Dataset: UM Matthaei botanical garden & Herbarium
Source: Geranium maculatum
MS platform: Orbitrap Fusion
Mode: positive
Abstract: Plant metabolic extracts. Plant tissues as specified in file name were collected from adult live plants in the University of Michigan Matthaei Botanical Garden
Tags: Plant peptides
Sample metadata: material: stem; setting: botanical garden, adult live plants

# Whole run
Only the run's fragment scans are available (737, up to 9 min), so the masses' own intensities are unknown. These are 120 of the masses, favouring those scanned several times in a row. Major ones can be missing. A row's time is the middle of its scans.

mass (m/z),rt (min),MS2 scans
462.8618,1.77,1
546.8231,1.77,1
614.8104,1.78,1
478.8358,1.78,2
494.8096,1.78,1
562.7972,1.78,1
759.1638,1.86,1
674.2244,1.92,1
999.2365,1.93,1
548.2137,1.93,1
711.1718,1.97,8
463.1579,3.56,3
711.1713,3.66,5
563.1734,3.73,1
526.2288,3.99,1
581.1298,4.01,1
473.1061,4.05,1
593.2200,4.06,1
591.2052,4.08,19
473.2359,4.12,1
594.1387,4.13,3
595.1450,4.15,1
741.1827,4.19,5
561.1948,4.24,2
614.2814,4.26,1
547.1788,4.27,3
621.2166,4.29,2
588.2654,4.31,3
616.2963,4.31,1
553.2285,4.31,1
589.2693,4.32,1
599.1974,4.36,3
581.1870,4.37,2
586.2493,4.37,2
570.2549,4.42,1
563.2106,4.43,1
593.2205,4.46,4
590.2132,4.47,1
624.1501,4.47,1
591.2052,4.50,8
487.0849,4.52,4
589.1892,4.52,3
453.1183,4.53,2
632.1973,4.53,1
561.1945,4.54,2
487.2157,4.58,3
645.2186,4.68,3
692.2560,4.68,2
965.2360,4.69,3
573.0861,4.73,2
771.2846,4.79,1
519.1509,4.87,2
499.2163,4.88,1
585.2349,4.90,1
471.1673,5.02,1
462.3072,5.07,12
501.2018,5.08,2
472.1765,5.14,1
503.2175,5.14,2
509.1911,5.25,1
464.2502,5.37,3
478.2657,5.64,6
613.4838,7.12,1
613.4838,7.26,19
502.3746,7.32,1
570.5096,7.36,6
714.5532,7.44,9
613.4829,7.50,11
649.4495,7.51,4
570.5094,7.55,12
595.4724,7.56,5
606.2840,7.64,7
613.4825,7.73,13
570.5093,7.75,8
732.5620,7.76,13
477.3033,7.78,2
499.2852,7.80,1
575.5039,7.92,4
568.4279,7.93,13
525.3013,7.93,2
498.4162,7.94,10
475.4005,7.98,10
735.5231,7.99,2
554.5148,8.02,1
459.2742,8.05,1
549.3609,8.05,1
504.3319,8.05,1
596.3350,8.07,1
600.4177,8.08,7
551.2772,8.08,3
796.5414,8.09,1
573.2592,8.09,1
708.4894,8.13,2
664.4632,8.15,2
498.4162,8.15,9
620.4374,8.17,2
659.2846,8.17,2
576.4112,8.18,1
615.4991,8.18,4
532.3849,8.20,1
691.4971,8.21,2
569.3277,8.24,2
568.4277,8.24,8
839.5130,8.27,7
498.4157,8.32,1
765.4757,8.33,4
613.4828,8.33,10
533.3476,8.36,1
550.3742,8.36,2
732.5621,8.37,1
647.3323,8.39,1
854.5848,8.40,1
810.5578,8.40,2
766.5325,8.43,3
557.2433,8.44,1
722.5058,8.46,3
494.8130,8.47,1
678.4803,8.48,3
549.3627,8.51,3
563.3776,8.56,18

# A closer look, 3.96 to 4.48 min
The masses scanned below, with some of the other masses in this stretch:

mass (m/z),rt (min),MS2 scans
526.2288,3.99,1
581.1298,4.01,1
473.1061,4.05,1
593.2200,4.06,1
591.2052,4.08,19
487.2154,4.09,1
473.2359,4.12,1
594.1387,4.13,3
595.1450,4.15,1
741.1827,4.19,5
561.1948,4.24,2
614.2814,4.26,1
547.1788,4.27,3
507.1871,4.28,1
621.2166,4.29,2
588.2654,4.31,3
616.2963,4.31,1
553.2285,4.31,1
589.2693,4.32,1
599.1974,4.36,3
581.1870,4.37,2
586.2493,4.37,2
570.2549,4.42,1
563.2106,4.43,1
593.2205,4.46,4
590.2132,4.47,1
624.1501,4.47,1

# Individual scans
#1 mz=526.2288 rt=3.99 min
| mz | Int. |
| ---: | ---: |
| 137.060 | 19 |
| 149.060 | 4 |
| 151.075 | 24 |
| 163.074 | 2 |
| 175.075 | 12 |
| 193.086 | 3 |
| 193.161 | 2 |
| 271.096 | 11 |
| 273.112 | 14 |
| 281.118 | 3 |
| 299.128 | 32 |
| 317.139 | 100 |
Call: [M+NH4]+ of C25H32O11; a weak lead is 4,7'-Epoxy-3'-methoxy-4',5,9,9'-lignanetetrol 9'-glucoside, COc1cc(C2Oc3c(O)cc(CCCO)cc3C2COC2OC(CO)C(O)C(O)C2O)ccc1O or something close to it.
Annotated peaks: m/z 317.139 C18H21O5+ | m/z 299.128 C18H19O4+ | m/z 273.112 C16H17O4+ | m/z 271.096 C16H15O4+ | m/z 175.075 C11H11O2+ | m/z 151.075 C9H11O2+ | m/z 137.060 C8H9O2+
Candidates for C25H32O11 [M+NH4]+, with the chance of each: 4,7'-Epoxy-3'-methoxy-4',5,9,9'-lignanetetrol 9'-glucoside, COc1cc(C2Oc3c(O)cc(CCCO)cc3C2COC2OC(CO)C(O)C(O)C2O)ccc1O 28% | Massonianoside D, COc1cc(C2Oc3c(O)cc(CCCO)cc3C2CO)ccc1OC1OC(CO)C(O)C(O)C1O 4% | something else 68%

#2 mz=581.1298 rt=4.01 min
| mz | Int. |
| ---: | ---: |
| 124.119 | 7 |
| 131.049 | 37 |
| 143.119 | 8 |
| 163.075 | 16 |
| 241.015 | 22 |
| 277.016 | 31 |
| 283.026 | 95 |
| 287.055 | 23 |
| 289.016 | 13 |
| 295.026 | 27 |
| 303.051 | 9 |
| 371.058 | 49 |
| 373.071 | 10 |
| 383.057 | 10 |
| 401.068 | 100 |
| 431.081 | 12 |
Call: Mass differences fit C6H12O6 to 401.068. Ranked ion formulas (unconfirmed): C24H30NaO13S+, score 0.73. Top candidate: [M+Na]+ of C24H30O13S. Under C24H30NaO13S+: fragment formulas: 373.071 C17H18NaO6S+, 241.015 C8H10NaO5S+, 163.075 C10H11O2+, 131.049 C9H7O+.

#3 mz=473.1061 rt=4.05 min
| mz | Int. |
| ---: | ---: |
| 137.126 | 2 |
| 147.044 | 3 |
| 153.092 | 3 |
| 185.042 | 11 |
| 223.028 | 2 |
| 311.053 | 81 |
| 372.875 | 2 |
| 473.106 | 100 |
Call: The ion is C21H22NaO11+.
Annotated peaks: m/z 473.106 C21H22NaO11+ precursor | m/z 311.053 C15H12NaO6+ | m/z 185.042 C6H10NaO5+ | m/z 147.044 C9H7O2+
Candidates for C21H22O11 [M+Na]+, with the chance of each: Hovetrichoside C, O=C1c2c(OC3OC(CO)C(O)C(O)C3O)cc(O)cc2OC1(O)Cc1ccc(O)cc1 8% | Maesopsin 6-glucopyranoside, O=C1c2c(O)cc(OC3OC(CO)C(O)C(O)C3O)cc2OC1(O)Cc1ccc(O)cc1 4% | something else 88%

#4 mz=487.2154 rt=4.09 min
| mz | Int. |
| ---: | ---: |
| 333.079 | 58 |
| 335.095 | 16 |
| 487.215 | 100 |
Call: C21H36NaO11+; most likely C21H36O11 as [M+Na]+. No structure assigned. Class: Fatty Acyls.
Annotated peaks: m/z 487.215 C21H36NaO11+ precursor | m/z 335.095 C11H20NaO10+ | m/z 333.079 C11H18NaO10+
Candidates for C21H36O11 [M+Na]+, with the chance of each: C=CC(C)(CCC=C(C)CO)OC1OC(COC2OCC(O)C(O)C2O)C(O)C(O)C1O 10% | something else 90%

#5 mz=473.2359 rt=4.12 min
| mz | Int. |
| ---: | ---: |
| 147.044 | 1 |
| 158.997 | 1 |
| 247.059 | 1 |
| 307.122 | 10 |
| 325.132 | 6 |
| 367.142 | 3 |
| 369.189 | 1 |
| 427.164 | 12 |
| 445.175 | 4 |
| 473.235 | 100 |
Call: The ion is C21H38NaO10+. This scan alone may not settle the call.

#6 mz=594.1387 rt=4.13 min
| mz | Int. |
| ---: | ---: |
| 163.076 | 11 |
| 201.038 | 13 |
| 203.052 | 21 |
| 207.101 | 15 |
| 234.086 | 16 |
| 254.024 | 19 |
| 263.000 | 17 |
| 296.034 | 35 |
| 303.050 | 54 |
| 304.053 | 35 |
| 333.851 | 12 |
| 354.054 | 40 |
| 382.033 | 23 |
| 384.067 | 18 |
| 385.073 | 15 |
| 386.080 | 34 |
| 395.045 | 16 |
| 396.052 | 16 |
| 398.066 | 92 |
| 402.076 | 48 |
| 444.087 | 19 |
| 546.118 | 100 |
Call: Ranked ion formulas (unconfirmed): C25H28N3O12S+, score 0.10.

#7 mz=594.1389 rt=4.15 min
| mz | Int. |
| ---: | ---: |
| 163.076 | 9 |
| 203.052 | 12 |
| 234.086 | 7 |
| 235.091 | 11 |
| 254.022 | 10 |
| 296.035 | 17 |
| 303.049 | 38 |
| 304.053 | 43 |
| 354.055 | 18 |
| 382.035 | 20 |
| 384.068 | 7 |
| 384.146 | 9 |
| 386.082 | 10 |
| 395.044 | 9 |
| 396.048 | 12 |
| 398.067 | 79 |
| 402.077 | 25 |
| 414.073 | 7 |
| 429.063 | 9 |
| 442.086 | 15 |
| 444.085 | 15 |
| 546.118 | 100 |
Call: Ranked ion formulas (unconfirmed): C25H28N3O12S+, score 0.17.

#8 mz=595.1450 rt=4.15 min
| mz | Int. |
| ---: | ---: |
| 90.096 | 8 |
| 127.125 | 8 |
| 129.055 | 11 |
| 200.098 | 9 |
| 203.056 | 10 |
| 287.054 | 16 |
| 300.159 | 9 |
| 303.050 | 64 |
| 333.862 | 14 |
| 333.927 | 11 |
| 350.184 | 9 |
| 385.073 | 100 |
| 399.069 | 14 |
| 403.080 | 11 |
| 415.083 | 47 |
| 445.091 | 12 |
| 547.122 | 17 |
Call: Ion formula probably C30H27O13+.
Annotated peaks: m/z 547.122 C29H23O11+ (CH4O2 lost) | m/z 445.091 C25H17O8+ | m/z 415.083 C24H15O7+ | m/z 403.080 C23H15O7+ | m/z 399.069 C20H15O9+ | m/z 385.073 C23H13O6+ | m/z 303.050 C15H11O7+ | m/z 287.054 C15H11O6+ | m/z 203.056 C8H11O6+ | m/z 129.055 C6H9O3+

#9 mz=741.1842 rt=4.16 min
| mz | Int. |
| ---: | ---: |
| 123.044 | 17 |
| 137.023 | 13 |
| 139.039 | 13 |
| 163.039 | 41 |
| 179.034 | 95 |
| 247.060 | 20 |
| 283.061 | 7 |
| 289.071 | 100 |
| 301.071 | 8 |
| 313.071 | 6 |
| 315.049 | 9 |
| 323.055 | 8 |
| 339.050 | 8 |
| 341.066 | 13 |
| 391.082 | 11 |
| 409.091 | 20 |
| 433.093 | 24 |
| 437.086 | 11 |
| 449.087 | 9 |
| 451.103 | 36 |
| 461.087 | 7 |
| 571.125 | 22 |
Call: [M+H]+ of C39H32O15, probably cinchonain IIa, O=C1CC(c2ccc(O)c(O)c2)c2c(cc(O)c3c2OC(c2ccc(O)c(O)c2)C(O)C3c2c(O)cc(O)c3c2OC(c2ccc(O)c(O)c2)C(O)C3)O1.
Annotated peaks: m/z 571.125 C31H23O11+ | m/z 461.087 C25H17O9+ | m/z 451.103 C24H19O9+ | m/z 449.087 C24H17O9+ | m/z 437.086 C23H17O9+ | m/z 433.093 C24H17O8+ | m/z 409.091 C22H17O8+ | m/z 391.082 C22H15O7+ | m/z 341.066 C18H13O7+ | m/z 339.050 C18H11O7+ | m/z 323.055 C18H11O6+ | m/z 315.049 C16H11O7+ | m/z 313.071 C17H13O6+ | m/z 301.071 C16H13O6+ | m/z 289.071 C15H13O6+ (*c1c(O)cc(O)c2c1OC(c1ccc(O)c(O)c1)C(O)C2) | m/z 283.061 C16H11O5+ | m/z 247.060 C13H11O5+ | m/z 179.034 C9H7O4+ | m/z 163.039 C9H7O3+ | m/z 139.039 C7H7O3+ | m/z 137.023 C7H5O3+ | m/z 123.044 C7H7O2+
Candidates for C39H32O15 [M+H]+, with the chance of each: cinchonain IIa, O=C1CC(c2ccc(O)c(O)c2)c2c(cc(O)c3c2OC(c2ccc(O)c(O)c2)C(O)C3c2c(O)cc(O)c3c2OC(c2ccc(O)c(O)c2)C(O)C3)O1 75% | something else 25%

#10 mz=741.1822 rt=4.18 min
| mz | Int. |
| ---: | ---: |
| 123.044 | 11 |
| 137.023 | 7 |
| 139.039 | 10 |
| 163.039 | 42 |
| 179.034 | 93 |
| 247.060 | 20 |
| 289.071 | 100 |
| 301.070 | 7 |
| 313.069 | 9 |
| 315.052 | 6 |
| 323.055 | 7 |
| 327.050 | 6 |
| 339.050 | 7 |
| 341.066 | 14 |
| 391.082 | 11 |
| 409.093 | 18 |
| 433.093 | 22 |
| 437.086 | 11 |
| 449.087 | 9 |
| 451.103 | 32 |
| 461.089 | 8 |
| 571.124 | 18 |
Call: [M+H]+ of C39H32O15, probably cinchonain IIa, O=C1CC(c2ccc(O)c(O)c2)c2c(cc(O)c3c2OC(c2ccc(O)c(O)c2)C(O)C3c2c(O)cc(O)c3c2OC(c2ccc(O)c(O)c2)C(O)C3)O1. Class: Flavonoids.
Annotated peaks: m/z 571.124 C31H23O11+ | m/z 461.089 C25H17O9+ | m/z 451.103 C24H19O9+ | m/z 449.087 C24H17O9+ | m/z 437.086 C23H17O9+ | m/z 433.093 C24H17O8+ | m/z 409.093 C22H17O8+ | m/z 391.082 C22H15O7+ | m/z 341.066 C18H13O7+ | m/z 339.050 C18H11O7+ | m/z 327.050 C17H11O7+ | m/z 323.055 C18H11O6+ | m/z 315.052 C16H11O7+ | m/z 313.069 C17H13O6+ | m/z 301.070 C16H13O6+ | m/z 289.071 C15H13O6+ (*c1c(O)cc(O)c2c1OC(c1ccc(O)c(O)c1)C(O)C2) | m/z 247.060 C13H11O5+ | m/z 179.034 C9H7O4+ | m/z 163.039 C9H7O3+ | m/z 139.039 C7H7O3+ | m/z 137.023 C7H5O3+ | m/z 123.044 C7H7O2+
Candidates for C39H32O15 [M+H]+, with the chance of each: cinchonain IIa, O=C1CC(c2ccc(O)c(O)c2)c2c(cc(O)c3c2OC(c2ccc(O)c(O)c2)C(O)C3c2c(O)cc(O)c3c2OC(c2ccc(O)c(O)c2)C(O)C3)O1 75% | something else 25%

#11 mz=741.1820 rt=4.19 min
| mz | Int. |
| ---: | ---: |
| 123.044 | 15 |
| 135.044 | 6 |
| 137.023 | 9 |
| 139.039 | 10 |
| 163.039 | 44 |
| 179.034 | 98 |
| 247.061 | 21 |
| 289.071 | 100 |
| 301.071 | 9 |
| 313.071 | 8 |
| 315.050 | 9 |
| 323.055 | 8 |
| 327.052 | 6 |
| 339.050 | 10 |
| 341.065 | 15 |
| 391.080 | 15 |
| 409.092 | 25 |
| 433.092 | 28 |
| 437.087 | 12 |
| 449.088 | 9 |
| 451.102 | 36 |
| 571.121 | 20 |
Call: [M+H]+ of C39H32O15, probably cinchonain IIa, O=C1CC(c2ccc(O)c(O)c2)c2c(cc(O)c3c2OC(c2ccc(O)c(O)c2)C(O)C3c2c(O)cc(O)c3c2OC(c2ccc(O)c(O)c2)C(O)C3)O1.
Annotated peaks: m/z 571.121 C31H23O11+ | m/z 451.102 C24H19O9+ | m/z 449.088 C24H17O9+ | m/z 437.087 C23H17O9+ | m/z 433.092 C24H17O8+ | m/z 409.092 C22H17O8+ | m/z 391.080 C22H15O7+ | m/z 341.065 C18H13O7+ | m/z 339.050 C18H11O7+ | m/z 327.052 C17H11O7+ | m/z 323.055 C18H11O6+ | m/z 315.050 C16H11O7+ | m/z 313.071 C17H13O6+ | m/z 301.071 C16H13O6+ | m/z 289.071 C15H13O6+ (*c1c(O)cc(O)c2c1OC(c1ccc(O)c(O)c1)C(O)C2) | m/z 247.061 C13H11O5+ | m/z 179.034 C9H7O4+ | m/z 163.039 C9H7O3+ | m/z 139.039 C7H7O3+ | m/z 137.023 C7H5O3+ | m/z 135.044 C8H7O2+ | m/z 123.044 C7H7O2+
Candidates for C39H32O15 [M+H]+, with the chance of each: cinchonain IIa, O=C1CC(c2ccc(O)c(O)c2)c2c(cc(O)c3c2OC(c2ccc(O)c(O)c2)C(O)C3c2c(O)cc(O)c3c2OC(c2ccc(O)c(O)c2)C(O)C3)O1 75% | something else 25%

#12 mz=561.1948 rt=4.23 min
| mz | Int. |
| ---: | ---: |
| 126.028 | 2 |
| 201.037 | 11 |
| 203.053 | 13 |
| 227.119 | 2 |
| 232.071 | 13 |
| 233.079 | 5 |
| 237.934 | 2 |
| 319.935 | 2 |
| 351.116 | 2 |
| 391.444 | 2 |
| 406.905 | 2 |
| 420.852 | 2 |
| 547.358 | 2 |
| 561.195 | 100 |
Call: [M+Na]+ of C26H34O12; a weak lead is COc1ccc(C(OC2OC(CO)C(O)C(O)C2O)C(CO)Oc2ccc(C=CCO)cc2OC)cc1O or something close to it.
Annotated peaks: m/z 561.195 C26H34NaO12+ precursor | m/z 233.079 C11H14NaO4+ | m/z 232.071 C11H13NaO4+• | m/z 203.053 C6H12NaO6+ | m/z 201.037 C6H10NaO6+

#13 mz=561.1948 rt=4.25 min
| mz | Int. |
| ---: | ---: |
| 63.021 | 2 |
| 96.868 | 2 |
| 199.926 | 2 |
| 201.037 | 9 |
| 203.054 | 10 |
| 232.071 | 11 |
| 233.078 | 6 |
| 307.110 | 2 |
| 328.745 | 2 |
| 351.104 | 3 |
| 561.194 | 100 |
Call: [M+Na]+ of C26H34O12; a weak lead is COc1ccc(C(OC2OC(CO)C(O)C(O)C2O)C(CO)Oc2ccc(C=CCO)cc2OC)cc1O or something close to it.
Annotated peaks: m/z 561.194 C26H34NaO12+ precursor | m/z 351.104 C15H20NaO8+ | m/z 233.078 C11H14NaO4+ | m/z 232.071 C11H13NaO4+• | m/z 203.054 C6H12NaO6+ | m/z 201.037 C6H10NaO6+

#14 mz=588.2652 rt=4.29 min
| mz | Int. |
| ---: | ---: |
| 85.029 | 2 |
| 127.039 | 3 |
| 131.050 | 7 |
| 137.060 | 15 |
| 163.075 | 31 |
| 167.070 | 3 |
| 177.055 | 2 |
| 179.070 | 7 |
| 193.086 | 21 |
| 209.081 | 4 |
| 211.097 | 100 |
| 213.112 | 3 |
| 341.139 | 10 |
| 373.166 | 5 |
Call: [M+NH4]+ of C27H38O13; a weak lead is COc1cc(C(O)C(CO)Oc2c(OC)cc(CCCO)cc2OC)ccc1OC1OC(CO)C(O)C(O)C1O or something close to it. Class: Lignan glycosides.
Annotated peaks: m/z 211.097 C11H15O4+ | m/z 209.081 C11H13O4+ | m/z 193.086 C11H13O3+ | m/z 179.070 C10H11O3+ | m/z 163.075 C10H11O2+ | m/z 137.060 C8H9O2+ | m/z 131.050 C9H7O+

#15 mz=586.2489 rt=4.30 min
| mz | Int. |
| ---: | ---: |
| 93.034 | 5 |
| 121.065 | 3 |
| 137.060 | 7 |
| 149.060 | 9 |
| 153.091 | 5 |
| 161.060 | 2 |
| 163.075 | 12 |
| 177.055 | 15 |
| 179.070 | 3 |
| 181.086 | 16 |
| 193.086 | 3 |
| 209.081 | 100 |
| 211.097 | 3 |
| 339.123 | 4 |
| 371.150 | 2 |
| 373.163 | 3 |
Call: [M+NH4]+ of C27H36O13; a weak lead is Citrusin B, COc1cc(C(O)C(CO)Oc2c(OC)cc(C=CCO)cc2OC)ccc1OC1OC(CO)C(O)C(O)C1O or something close to it.
Annotated peaks: m/z 209.081 C11H13O4+ | m/z 181.086 C10H13O3+ | m/z 177.055 C10H9O3+ | m/z 163.075 C10H11O2+ | m/z 153.091 C9H13O2+ | m/z 149.060 C9H9O2+ | m/z 137.060 C8H9O2+ | m/z 93.034 C6H5O+
Candidates for C27H36O13 [M+NH4]+, with the chance of each: Citrusin B, COc1cc(C(O)C(CO)Oc2c(OC)cc(C=CCO)cc2OC)ccc1OC1OC(CO)C(O)C(O)C1O 30% | Guaiacylglycerol beta-sinapyl ether 7-O-glucoside, COc1cc(C(OC2OC(CO)C(O)C(O)C2O)C(CO)Oc2c(OC)cc(C=CCO)cc2OC)ccc1O 11% | COc1cc(C(O)C(CO)Oc2c(OC)cc(C=CCOC3OC(CO)C(O)C(O)C3O)cc2OC)ccc1O 3% | something else 56%

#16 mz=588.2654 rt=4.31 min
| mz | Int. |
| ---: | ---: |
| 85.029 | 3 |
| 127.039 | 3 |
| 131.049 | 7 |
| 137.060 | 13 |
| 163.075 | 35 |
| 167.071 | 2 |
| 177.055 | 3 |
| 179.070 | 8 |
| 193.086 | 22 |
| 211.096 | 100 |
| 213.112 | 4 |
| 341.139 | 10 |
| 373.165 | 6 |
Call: [M+NH4]+ of C27H38O13; a weak lead is COc1cc(C(O)C(CO)Oc2c(OC)cc(CCCO)cc2OC)ccc1OC1OC(CO)C(O)C(O)C1O or something close to it. Class: Lignan glycosides.
Annotated peaks: m/z 213.112 C11H17O4+ | m/z 211.096 C11H15O4+ | m/z 193.086 C11H13O3+ | m/z 179.070 C10H11O3+ | m/z 163.075 C10H11O2+ | m/z 137.060 C8H9O2+ | m/z 131.049 C9H7O+

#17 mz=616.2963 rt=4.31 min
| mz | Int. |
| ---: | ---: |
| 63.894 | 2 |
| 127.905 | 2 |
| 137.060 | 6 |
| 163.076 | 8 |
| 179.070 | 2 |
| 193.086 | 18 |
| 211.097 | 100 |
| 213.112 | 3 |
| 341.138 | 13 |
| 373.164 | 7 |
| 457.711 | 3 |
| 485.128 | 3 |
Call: C29H46NO13+; most likely C29H42O13 as [M+NH4]+. No structure assigned. This scan alone may not settle the call.
Annotated peaks: m/z 211.097 C11H15O4+ | m/z 193.086 C11H13O3+ | m/z 163.076 C10H11O2+ | m/z 137.060 C8H9O2+

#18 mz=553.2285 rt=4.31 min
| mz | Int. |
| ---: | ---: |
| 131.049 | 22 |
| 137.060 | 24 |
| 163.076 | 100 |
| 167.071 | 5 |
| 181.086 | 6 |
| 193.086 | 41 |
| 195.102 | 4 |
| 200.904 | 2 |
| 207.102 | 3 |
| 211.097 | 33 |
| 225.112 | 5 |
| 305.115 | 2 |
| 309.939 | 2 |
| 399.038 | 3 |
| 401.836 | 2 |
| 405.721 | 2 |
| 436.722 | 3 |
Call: Elutes with scan 14, and together they fit one molecule, C27H38O13, as [M+NH4]+ there and [M+H-H2O]+ here. That would make the ion C27H37O12+.
Annotated peaks: m/z 225.112 C12H17O4+ | m/z 211.097 C11H15O4+ | m/z 193.086 C11H13O3+ | m/z 181.086 C10H13O3+ | m/z 167.071 C9H11O3+ | m/z 163.076 C10H11O2+ | m/z 137.060 C8H9O2+ | m/z 131.049 C9H7O+

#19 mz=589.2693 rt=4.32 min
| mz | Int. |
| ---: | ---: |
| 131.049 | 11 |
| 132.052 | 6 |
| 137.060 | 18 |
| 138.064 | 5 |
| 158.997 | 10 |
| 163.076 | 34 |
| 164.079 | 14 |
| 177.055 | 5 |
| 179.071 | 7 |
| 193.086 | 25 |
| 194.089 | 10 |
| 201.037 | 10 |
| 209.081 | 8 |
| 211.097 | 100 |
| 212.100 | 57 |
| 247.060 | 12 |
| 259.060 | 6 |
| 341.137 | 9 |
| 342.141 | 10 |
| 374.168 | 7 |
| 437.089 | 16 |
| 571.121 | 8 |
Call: C27H42NO13+; most likely C27H38O13 as [M+NH4]+. No structure assigned. Class: Lignan glycosides. The selected precursor is its M+1 isotope peak.

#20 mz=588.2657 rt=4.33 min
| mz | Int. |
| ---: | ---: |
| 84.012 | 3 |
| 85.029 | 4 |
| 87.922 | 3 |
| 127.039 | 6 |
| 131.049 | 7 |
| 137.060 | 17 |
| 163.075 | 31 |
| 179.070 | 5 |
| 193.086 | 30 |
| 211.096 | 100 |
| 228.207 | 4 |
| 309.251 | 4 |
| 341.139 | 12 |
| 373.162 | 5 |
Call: [M+NH4]+ of C27H38O13; a weak lead is COc1cc(C(O)C(CO)Oc2c(OC)cc(CCCO)cc2OC)ccc1OC1OC(CO)C(O)C(O)C1O or something close to it.
Annotated peaks: m/z 211.096 C11H15O4+ | m/z 193.086 C11H13O3+ | m/z 179.070 C10H11O3+ | m/z 163.075 C10H11O2+ | m/z 137.060 C8H9O2+ | m/z 131.049 C9H7O+ | m/z 127.039 C6H7O3+ | m/z 85.029 C4H5O2+

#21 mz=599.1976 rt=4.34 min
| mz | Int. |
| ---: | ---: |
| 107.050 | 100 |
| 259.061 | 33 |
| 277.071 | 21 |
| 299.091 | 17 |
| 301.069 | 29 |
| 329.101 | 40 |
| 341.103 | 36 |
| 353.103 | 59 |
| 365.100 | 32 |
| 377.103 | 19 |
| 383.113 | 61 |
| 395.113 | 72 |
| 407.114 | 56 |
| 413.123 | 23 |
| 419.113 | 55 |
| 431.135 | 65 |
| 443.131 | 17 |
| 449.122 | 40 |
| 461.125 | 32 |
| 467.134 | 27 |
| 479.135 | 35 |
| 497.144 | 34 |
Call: [M+H]+ of C27H34O15, probably Phloretin + C-Hex, C-Hex, O=C(CCc1ccc(O)cc1)c1c(O)c(C2OC(CO)C(O)C(O)C2O)c(O)c(C2OC(CO)C(O)C(O)C2O)c1O.
Annotated peaks: m/z 497.144 C26H25O10+ | m/z 479.135 C26H23O9+ | m/z 467.134 C25H23O9+ | m/z 449.122 C25H21O8+ | m/z 431.135 C22H23O9+ | m/z 419.113 C24H19O7+ | m/z 341.103 C19H17O6+ | m/z 329.101 C18H17O6+ | m/z 299.091 C17H15O5+ | m/z 277.071 C14H13O6+ | m/z 259.061 C14H11O5+ | m/z 107.050 C7H7O+ hydroxybenzyl
Candidates for C27H34O15 [M+H]+, with the chance of each: Phloretin + C-Hex, C-Hex, O=C(CCc1ccc(O)cc1)c1c(O)c(C2OC(CO)C(O)C(O)C2O)c(O)c(C2OC(CO)C(O)C(O)C2O)c1O 74% | O=C(CCc1cc(C2OC(CO)C(O)C(O)C2O)c(O)c(C2OC(CO)C(O)C(O)C2O)c1)c1c(O)cc(O)cc1O 4% | something else 22%

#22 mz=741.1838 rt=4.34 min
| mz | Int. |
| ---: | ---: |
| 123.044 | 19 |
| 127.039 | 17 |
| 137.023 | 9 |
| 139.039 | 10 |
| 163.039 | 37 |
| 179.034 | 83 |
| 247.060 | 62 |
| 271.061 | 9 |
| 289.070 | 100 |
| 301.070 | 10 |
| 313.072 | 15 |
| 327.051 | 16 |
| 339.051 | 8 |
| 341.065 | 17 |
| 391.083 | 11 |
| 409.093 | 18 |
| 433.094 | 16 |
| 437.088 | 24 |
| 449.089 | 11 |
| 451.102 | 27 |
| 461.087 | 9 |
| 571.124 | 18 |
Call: [M+H]+ of C39H32O15, probably cinchonain IIa, O=C1CC(c2ccc(O)c(O)c2)c2c(cc(O)c3c2OC(c2ccc(O)c(O)c2)C(O)C3c2c(O)cc(O)c3c2OC(c2ccc(O)c(O)c2)C(O)C3)O1. Class: Flavonoids.
Annotated peaks: m/z 571.124 C31H23O11+ | m/z 461.087 C25H17O9+ | m/z 451.102 C24H19O9+ | m/z 449.089 C24H17O9+ | m/z 437.088 C23H17O9+ | m/z 433.094 C24H17O8+ | m/z 409.093 C22H17O8+ | m/z 391.083 C22H15O7+ | m/z 341.065 C18H13O7+ | m/z 339.051 C18H11O7+ | m/z 327.051 C17H11O7+ | m/z 313.072 C17H13O6+ | m/z 301.070 C16H13O6+ | m/z 289.070 C15H13O6+ (*c1c(O)cc(O)c2c1OC(c1ccc(O)c(O)c1)C(O)C2) | m/z 271.061 C15H11O5+ | m/z 247.060 C13H11O5+ | m/z 179.034 C9H7O4+ | m/z 163.039 C9H7O3+ | m/z 139.039 C7H7O3+ | m/z 137.023 C7H5O3+ | m/z 127.039 C6H7O3+ | m/z 123.044 C7H7O2+
Candidates for C39H32O15 [M+H]+, with the chance of each: cinchonain IIa, O=C1CC(c2ccc(O)c(O)c2)c2c(cc(O)c3c2OC(c2ccc(O)c(O)c2)C(O)C3c2c(O)cc(O)c3c2OC(c2ccc(O)c(O)c2)C(O)C3)O1 74% | something else 26%

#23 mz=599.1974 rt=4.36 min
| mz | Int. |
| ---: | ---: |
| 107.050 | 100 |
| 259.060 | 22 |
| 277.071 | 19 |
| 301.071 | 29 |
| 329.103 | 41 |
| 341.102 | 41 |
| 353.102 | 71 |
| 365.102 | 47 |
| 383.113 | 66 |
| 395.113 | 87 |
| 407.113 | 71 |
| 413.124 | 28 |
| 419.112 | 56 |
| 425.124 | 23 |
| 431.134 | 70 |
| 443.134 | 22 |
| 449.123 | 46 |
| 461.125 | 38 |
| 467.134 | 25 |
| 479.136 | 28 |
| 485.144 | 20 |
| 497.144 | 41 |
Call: [M+H]+ of C27H34O15, probably Phloretin + C-Hex, C-Hex, O=C(CCc1ccc(O)cc1)c1c(O)c(C2OC(CO)C(O)C(O)C2O)c(O)c(C2OC(CO)C(O)C(O)C2O)c1O.
Annotated peaks: m/z 497.144 C26H25O10+ | m/z 485.144 C25H25O10+ | m/z 479.136 C26H23O9+ | m/z 467.134 C25H23O9+ | m/z 449.123 C25H21O8+ | m/z 431.134 C22H23O9+ | m/z 419.112 C24H19O7+ | m/z 341.102 C19H17O6+ | m/z 329.103 C18H17O6+ | m/z 301.071 C16H13O6+ | m/z 277.071 C14H13O6+ | m/z 259.060 C14H11O5+ | m/z 107.050 C7H7O+ hydroxybenzyl
Candidates for C27H34O15 [M+H]+, with the chance of each: Phloretin + C-Hex, C-Hex, O=C(CCc1ccc(O)cc1)c1c(O)c(C2OC(CO)C(O)C(O)C2O)c(O)c(C2OC(CO)C(O)C(O)C2O)c1O 75% | O=C(CCc1cc(C2OC(CO)C(O)C(O)C2O)c(O)c(C2OC(CO)C(O)C(O)C2O)c1)c1c(O)cc(O)cc1O 4% | something else 21%

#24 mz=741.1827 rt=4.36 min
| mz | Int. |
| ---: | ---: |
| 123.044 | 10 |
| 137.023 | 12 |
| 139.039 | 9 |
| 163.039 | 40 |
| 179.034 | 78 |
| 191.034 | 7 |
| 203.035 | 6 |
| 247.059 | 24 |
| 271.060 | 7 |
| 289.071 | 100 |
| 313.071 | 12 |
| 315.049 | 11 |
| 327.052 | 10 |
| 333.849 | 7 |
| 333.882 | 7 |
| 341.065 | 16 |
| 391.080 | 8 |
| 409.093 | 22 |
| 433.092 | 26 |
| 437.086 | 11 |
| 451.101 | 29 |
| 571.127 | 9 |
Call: [M+H]+ of C39H32O15, probably cinchonain IIa, O=C1CC(c2ccc(O)c(O)c2)c2c(cc(O)c3c2OC(c2ccc(O)c(O)c2)C(O)C3c2c(O)cc(O)c3c2OC(c2ccc(O)c(O)c2)C(O)C3)O1. Class: Flavonoids.
Annotated peaks: m/z 571.127 C31H23O11+ | m/z 451.101 C24H19O9+ | m/z 437.086 C23H17O9+ | m/z 433.092 C24H17O8+ | m/z 409.093 C22H17O8+ | m/z 391.080 C22H15O7+ | m/z 341.065 C18H13O7+ | m/z 327.052 C17H11O7+ | m/z 315.049 C16H11O7+ | m/z 313.071 C17H13O6+ | m/z 289.071 C15H13O6+ (*c1c(O)cc(O)c2c1OC(c1ccc(O)c(O)c1)C(O)C2) | m/z 271.060 C15H11O5+ | m/z 247.059 C13H11O5+ | m/z 203.035 C11H7O4+ | m/z 191.034 C10H7O4+ | m/z 179.034 C9H7O4+ | m/z 163.039 C9H7O3+ | m/z 139.039 C7H7O3+ | m/z 137.023 C7H5O3+ | m/z 123.044 C7H7O2+
Candidates for C39H32O15 [M+H]+, with the chance of each: cinchonain IIa, O=C1CC(c2ccc(O)c(O)c2)c2c(cc(O)c3c2OC(c2ccc(O)c(O)c2)C(O)C3c2c(O)cc(O)c3c2OC(c2ccc(O)c(O)c2)C(O)C3)O1 75% | something else 25%

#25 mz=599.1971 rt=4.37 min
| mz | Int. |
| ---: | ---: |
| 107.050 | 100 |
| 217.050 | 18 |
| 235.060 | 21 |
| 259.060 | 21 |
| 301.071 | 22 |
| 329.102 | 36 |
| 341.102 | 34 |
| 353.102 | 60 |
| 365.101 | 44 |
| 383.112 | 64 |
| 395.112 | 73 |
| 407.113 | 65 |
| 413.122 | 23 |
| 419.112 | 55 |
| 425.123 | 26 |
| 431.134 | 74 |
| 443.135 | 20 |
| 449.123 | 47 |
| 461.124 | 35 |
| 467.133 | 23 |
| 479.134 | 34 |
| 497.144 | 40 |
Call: Tentatively Phloretin + C-Hex, C-Hex, O=C(CCc1ccc(O)cc1)c1c(O)c(C2OC(CO)C(O)C(O)C2O)c(O)c(C2OC(CO)C(O)C(O)C2O)c1O (C27H34O15, [M+H]+).
Annotated peaks: m/z 497.144 C26H25O10+ | m/z 479.134 C26H23O9+ | m/z 467.133 C25H23O9+ | m/z 449.123 C25H21O8+ | m/z 431.134 C22H23O9+ | m/z 419.112 C24H19O7+ | m/z 341.102 C19H17O6+ | m/z 329.102 C18H17O6+ | m/z 301.071 C16H13O6+ | m/z 259.060 C14H11O5+ | m/z 235.060 C12H11O5+ | m/z 217.050 C12H9O4+ | m/z 107.050 C7H7O+
Candidates for C27H34O15 [M+H]+, with the chance of each: Phloretin + C-Hex, C-Hex, O=C(CCc1ccc(O)cc1)c1c(O)c(C2OC(CO)C(O)C(O)C2O)c(O)c(C2OC(CO)C(O)C(O)C2O)c1O 52% | O=C(CCc1cc(C2OC(CO)C(O)C(O)C2O)c(O)c(C2OC(CO)C(O)C(O)C2O)c1)c1c(O)cc(O)cc1O 3% | something else 45%

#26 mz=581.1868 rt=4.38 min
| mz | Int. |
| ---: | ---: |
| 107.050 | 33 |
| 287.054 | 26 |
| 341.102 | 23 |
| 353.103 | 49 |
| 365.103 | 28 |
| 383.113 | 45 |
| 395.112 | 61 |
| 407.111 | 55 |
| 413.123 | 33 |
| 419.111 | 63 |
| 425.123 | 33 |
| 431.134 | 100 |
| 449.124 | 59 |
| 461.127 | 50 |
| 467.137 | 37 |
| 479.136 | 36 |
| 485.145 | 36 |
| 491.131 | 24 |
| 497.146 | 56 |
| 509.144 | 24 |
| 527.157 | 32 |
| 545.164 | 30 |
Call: Elutes with scan 21, and the two masses fit one molecule, C27H34O15, as [M+H]+ there and [M+H-H2O]+ here. So this ion is probably C27H33O14+.
Annotated peaks: m/z 545.164 C27H29O12+ (2 H2O lost) | m/z 527.157 C27H27O11+ (3 H2O lost) | m/z 509.144 C27H25O10+ | m/z 497.146 C26H25O10+ | m/z 485.145 C25H25O10+ | m/z 479.136 C26H23O9+ | m/z 461.127 C19H25O13+ | m/z 449.124 C25H21O8+ | m/z 431.134 C22H23O9+ | m/z 419.111 C24H19O7+ | m/z 413.123 C22H21O8+ | m/z 383.113 C21H19O7+ | m/z 353.103 C20H17O6+ | m/z 341.102 C19H17O6+ | m/z 287.054 C15H11O6+ | m/z 107.050 C7H7O+
Candidates for C27H34O15 [M+H-H2O]+, with the chance of each: Phloretin + C-Hex, C-Hex, O=C(CCc1ccc(O)cc1)c1c(O)c(C2OC(CO)C(O)C(O)C2O)c(O)c(C2OC(CO)C(O)C(O)C2O)c1O 10% | something else 90%

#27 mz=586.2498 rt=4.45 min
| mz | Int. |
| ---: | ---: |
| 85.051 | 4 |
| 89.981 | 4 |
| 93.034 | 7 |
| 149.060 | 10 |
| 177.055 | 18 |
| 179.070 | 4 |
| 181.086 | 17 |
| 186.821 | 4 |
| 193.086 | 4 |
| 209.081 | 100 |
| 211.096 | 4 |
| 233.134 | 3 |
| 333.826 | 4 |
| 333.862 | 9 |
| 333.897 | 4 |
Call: [M+NH4]+ of C27H36O13; a weak lead is Citrusin B, COc1cc(C(O)C(CO)Oc2c(OC)cc(C=CCO)cc2OC)ccc1OC1OC(CO)C(O)C(O)C1O or something close to it.
Annotated peaks: m/z 211.096 C11H15O4+ | m/z 209.081 C11H13O4+ | m/z 193.086 C11H13O3+ | m/z 181.086 C10H13O3+ | m/z 179.070 C10H11O3+ | m/z 177.055 C10H9O3+ | m/z 149.060 C9H9O2+ | m/z 93.034 C6H5O+
Candidates for C27H36O13 [M+NH4]+, with the chance of each: Citrusin B, COc1cc(C(O)C(CO)Oc2c(OC)cc(C=CCO)cc2OC)ccc1OC1OC(CO)C(O)C(O)C1O 30% | Guaiacylglycerol beta-sinapyl ether 7-O-glucoside, COc1cc(C(OC2OC(CO)C(O)C(O)C2O)C(CO)Oc2c(OC)cc(C=CCO)cc2OC)ccc1O 11% | COc1cc(C(O)C(CO)Oc2c(OC)cc(C=CCOC3OC(CO)C(O)C(O)C3O)cc2OC)ccc1O 3% | something else 56%

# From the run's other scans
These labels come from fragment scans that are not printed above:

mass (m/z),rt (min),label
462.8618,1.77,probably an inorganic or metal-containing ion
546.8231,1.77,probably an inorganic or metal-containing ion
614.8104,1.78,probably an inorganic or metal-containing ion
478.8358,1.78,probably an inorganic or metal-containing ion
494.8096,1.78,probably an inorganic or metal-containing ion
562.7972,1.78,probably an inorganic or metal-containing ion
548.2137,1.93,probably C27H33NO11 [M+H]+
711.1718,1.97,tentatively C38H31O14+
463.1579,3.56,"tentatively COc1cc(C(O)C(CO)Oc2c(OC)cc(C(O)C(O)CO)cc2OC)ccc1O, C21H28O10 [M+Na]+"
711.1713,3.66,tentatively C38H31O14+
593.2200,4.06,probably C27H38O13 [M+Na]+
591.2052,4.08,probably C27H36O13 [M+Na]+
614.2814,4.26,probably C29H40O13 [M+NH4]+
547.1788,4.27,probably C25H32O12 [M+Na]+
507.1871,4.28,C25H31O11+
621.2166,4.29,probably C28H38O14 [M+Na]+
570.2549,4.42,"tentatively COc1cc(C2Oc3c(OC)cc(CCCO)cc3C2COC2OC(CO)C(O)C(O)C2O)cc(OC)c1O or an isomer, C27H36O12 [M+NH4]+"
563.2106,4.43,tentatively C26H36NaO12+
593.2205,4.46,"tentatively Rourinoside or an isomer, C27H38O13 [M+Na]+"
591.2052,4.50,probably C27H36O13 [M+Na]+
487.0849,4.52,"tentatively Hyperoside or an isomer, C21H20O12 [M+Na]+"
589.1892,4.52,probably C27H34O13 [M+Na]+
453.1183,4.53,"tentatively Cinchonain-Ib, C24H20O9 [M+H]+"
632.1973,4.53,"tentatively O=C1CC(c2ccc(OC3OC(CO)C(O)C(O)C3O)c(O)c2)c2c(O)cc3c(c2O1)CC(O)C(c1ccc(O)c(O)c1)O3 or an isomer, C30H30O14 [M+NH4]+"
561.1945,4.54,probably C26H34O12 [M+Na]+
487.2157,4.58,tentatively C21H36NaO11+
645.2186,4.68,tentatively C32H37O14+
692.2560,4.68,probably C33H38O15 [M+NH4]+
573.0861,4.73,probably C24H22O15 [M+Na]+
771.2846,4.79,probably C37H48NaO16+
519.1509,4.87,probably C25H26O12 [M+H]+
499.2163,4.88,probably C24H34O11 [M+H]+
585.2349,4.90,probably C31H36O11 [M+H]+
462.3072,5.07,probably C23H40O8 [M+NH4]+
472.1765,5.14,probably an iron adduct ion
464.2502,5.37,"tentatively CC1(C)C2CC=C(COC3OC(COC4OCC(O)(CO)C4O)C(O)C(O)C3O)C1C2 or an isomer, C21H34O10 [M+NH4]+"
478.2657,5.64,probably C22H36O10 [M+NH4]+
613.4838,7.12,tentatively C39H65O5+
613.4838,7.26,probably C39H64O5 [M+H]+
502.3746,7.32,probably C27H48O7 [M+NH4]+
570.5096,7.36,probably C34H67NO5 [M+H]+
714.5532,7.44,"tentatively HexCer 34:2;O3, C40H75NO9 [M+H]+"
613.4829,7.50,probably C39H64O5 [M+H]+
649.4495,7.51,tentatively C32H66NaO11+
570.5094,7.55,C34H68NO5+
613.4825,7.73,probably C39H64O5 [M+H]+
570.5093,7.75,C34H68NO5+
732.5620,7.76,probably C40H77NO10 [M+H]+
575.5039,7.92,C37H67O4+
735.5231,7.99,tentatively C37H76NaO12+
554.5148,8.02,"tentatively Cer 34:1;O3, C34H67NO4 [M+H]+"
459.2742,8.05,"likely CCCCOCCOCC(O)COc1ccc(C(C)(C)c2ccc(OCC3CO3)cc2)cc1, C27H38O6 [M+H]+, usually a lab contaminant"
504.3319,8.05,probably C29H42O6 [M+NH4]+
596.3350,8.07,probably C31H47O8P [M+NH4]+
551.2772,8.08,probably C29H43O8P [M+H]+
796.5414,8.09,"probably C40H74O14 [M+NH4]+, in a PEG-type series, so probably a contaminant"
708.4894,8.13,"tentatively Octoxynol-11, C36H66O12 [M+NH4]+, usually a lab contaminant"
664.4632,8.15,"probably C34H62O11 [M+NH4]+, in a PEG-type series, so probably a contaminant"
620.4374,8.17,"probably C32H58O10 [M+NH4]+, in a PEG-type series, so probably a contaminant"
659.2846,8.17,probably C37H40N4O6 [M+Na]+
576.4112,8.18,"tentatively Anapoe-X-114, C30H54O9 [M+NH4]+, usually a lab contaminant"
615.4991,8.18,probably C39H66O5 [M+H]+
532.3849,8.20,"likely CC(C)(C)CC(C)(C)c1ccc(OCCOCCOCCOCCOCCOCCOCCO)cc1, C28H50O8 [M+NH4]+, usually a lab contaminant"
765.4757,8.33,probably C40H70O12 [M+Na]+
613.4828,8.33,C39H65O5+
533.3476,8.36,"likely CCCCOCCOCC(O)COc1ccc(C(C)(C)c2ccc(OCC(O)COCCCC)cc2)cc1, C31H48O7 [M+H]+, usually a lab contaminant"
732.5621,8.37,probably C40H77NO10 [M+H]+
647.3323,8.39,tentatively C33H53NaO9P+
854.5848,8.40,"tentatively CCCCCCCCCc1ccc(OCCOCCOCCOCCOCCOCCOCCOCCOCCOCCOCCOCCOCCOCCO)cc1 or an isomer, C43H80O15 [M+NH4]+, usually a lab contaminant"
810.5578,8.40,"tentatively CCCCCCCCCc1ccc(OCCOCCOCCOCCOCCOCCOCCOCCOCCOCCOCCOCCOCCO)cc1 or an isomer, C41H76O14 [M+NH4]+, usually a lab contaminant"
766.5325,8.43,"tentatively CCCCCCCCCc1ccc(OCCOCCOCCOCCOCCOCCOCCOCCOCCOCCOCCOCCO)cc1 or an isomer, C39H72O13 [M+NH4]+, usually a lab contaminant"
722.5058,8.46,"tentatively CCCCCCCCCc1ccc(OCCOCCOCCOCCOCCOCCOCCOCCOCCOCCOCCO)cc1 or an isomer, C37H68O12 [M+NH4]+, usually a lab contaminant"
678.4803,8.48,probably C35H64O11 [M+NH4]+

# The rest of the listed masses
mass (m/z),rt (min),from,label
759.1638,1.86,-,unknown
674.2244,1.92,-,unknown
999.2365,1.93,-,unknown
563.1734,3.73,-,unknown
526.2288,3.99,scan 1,"tentatively 4,7'-Epoxy-3'-methoxy-4',5,9,9'-lignanetetrol 9'-glucoside or an isomer, C25H32O11 [M+NH4]+"
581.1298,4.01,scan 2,unknown
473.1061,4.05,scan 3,C21H22NaO11+
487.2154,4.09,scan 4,probably C21H36O11 [M+Na]+
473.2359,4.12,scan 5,probably C21H38NaO10+
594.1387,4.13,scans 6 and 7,unknown
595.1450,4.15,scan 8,tentatively C30H27O13+
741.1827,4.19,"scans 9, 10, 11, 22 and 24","likely cinchonain IIa, C39H32O15 [M+H]+"
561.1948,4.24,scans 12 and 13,"tentatively COc1ccc(C(OC2OC(CO)C(O)C(O)C2O)C(CO)Oc2ccc(C=CCO)cc2OC)cc1O or an isomer, C26H34O12 [M+Na]+"
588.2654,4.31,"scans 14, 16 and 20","tentatively COc1cc(C(O)C(CO)Oc2c(OC)cc(CCCO)cc2OC)ccc1OC1OC(CO)C(O)C(O)C1O or an isomer, C27H38O13 [M+NH4]+"
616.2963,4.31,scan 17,probably C29H42O13 [M+NH4]+
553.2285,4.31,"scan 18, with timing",probably [M+H-H2O]+ of the molecule that gives 588.2654 (C27H38O13)
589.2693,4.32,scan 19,perhaps an isotope peak of C27H42NO13+
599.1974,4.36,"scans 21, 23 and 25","likely Phloretin + C-Hex, C-Hex, C27H34O15 [M+H]+"
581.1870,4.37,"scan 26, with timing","probably [M+H-H2O]+ of the molecule that gives 599.1974 (likely Phloretin + C-Hex, C-Hex)"
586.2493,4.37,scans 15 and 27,"tentatively Citrusin B or an isomer, C27H36O13 [M+NH4]+"
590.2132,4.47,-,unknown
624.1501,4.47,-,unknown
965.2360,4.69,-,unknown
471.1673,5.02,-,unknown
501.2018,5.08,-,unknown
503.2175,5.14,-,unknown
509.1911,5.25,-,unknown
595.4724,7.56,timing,probably [M+H-H2O]+ of the molecule that gives 613.4829 (C39H64O5)
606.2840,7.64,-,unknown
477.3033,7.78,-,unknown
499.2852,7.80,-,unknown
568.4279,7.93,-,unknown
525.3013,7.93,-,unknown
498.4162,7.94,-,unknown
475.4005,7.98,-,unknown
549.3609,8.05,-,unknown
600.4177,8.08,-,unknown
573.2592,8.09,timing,probably [M+Na]+ of the molecule that gives 551.2772 (C29H43O8P)
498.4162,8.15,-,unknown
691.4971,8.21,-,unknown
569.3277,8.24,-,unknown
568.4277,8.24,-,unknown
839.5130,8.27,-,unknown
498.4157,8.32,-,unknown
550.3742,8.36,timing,"probably [M+NH4]+ of the molecule that gives 533.3476 (C31H48O7), usually a lab contaminant"
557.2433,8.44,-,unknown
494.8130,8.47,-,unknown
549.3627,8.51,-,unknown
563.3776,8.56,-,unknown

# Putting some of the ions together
- At 4.31 min, 2 masses probably come from one molecule, tentatively COc1cc(C(O)C(CO)Oc2c(OC)cc(CCCO)cc2OC)ccc1OC1OC(CO)C(O)C(O)C1O or an isomer (C27H38O13): 588.2654 [M+NH4]+ and 553.2285 [M+H-H2O]+.
- At 4.36 min, 2 masses probably come from one molecule, likely Phloretin + C-Hex, C-Hex (C27H34O15): 599.1974 [M+H]+ and 581.1870 [M+H-H2O]+.
- At 7.50 min, 2 masses probably come from one molecule, C39H64O5: 613.4829 [M+H]+ and 595.4724 [M+H-H2O]+.
- At 8.08 min, 2 masses probably come from one molecule, C29H43O8P: 551.2772 [M+H]+ and 573.2592 [M+Na]+.
- At 8.36 min, 2 masses probably come from one molecule, likely CCCCOCCOCC(O)COc1ccc(C(C)(C)c2ccc(OCC(O)COCCCC)cc2)cc1 (C31H48O7), usually a lab contaminant: 533.3476 [M+H]+ and 550.3742 [M+NH4]+.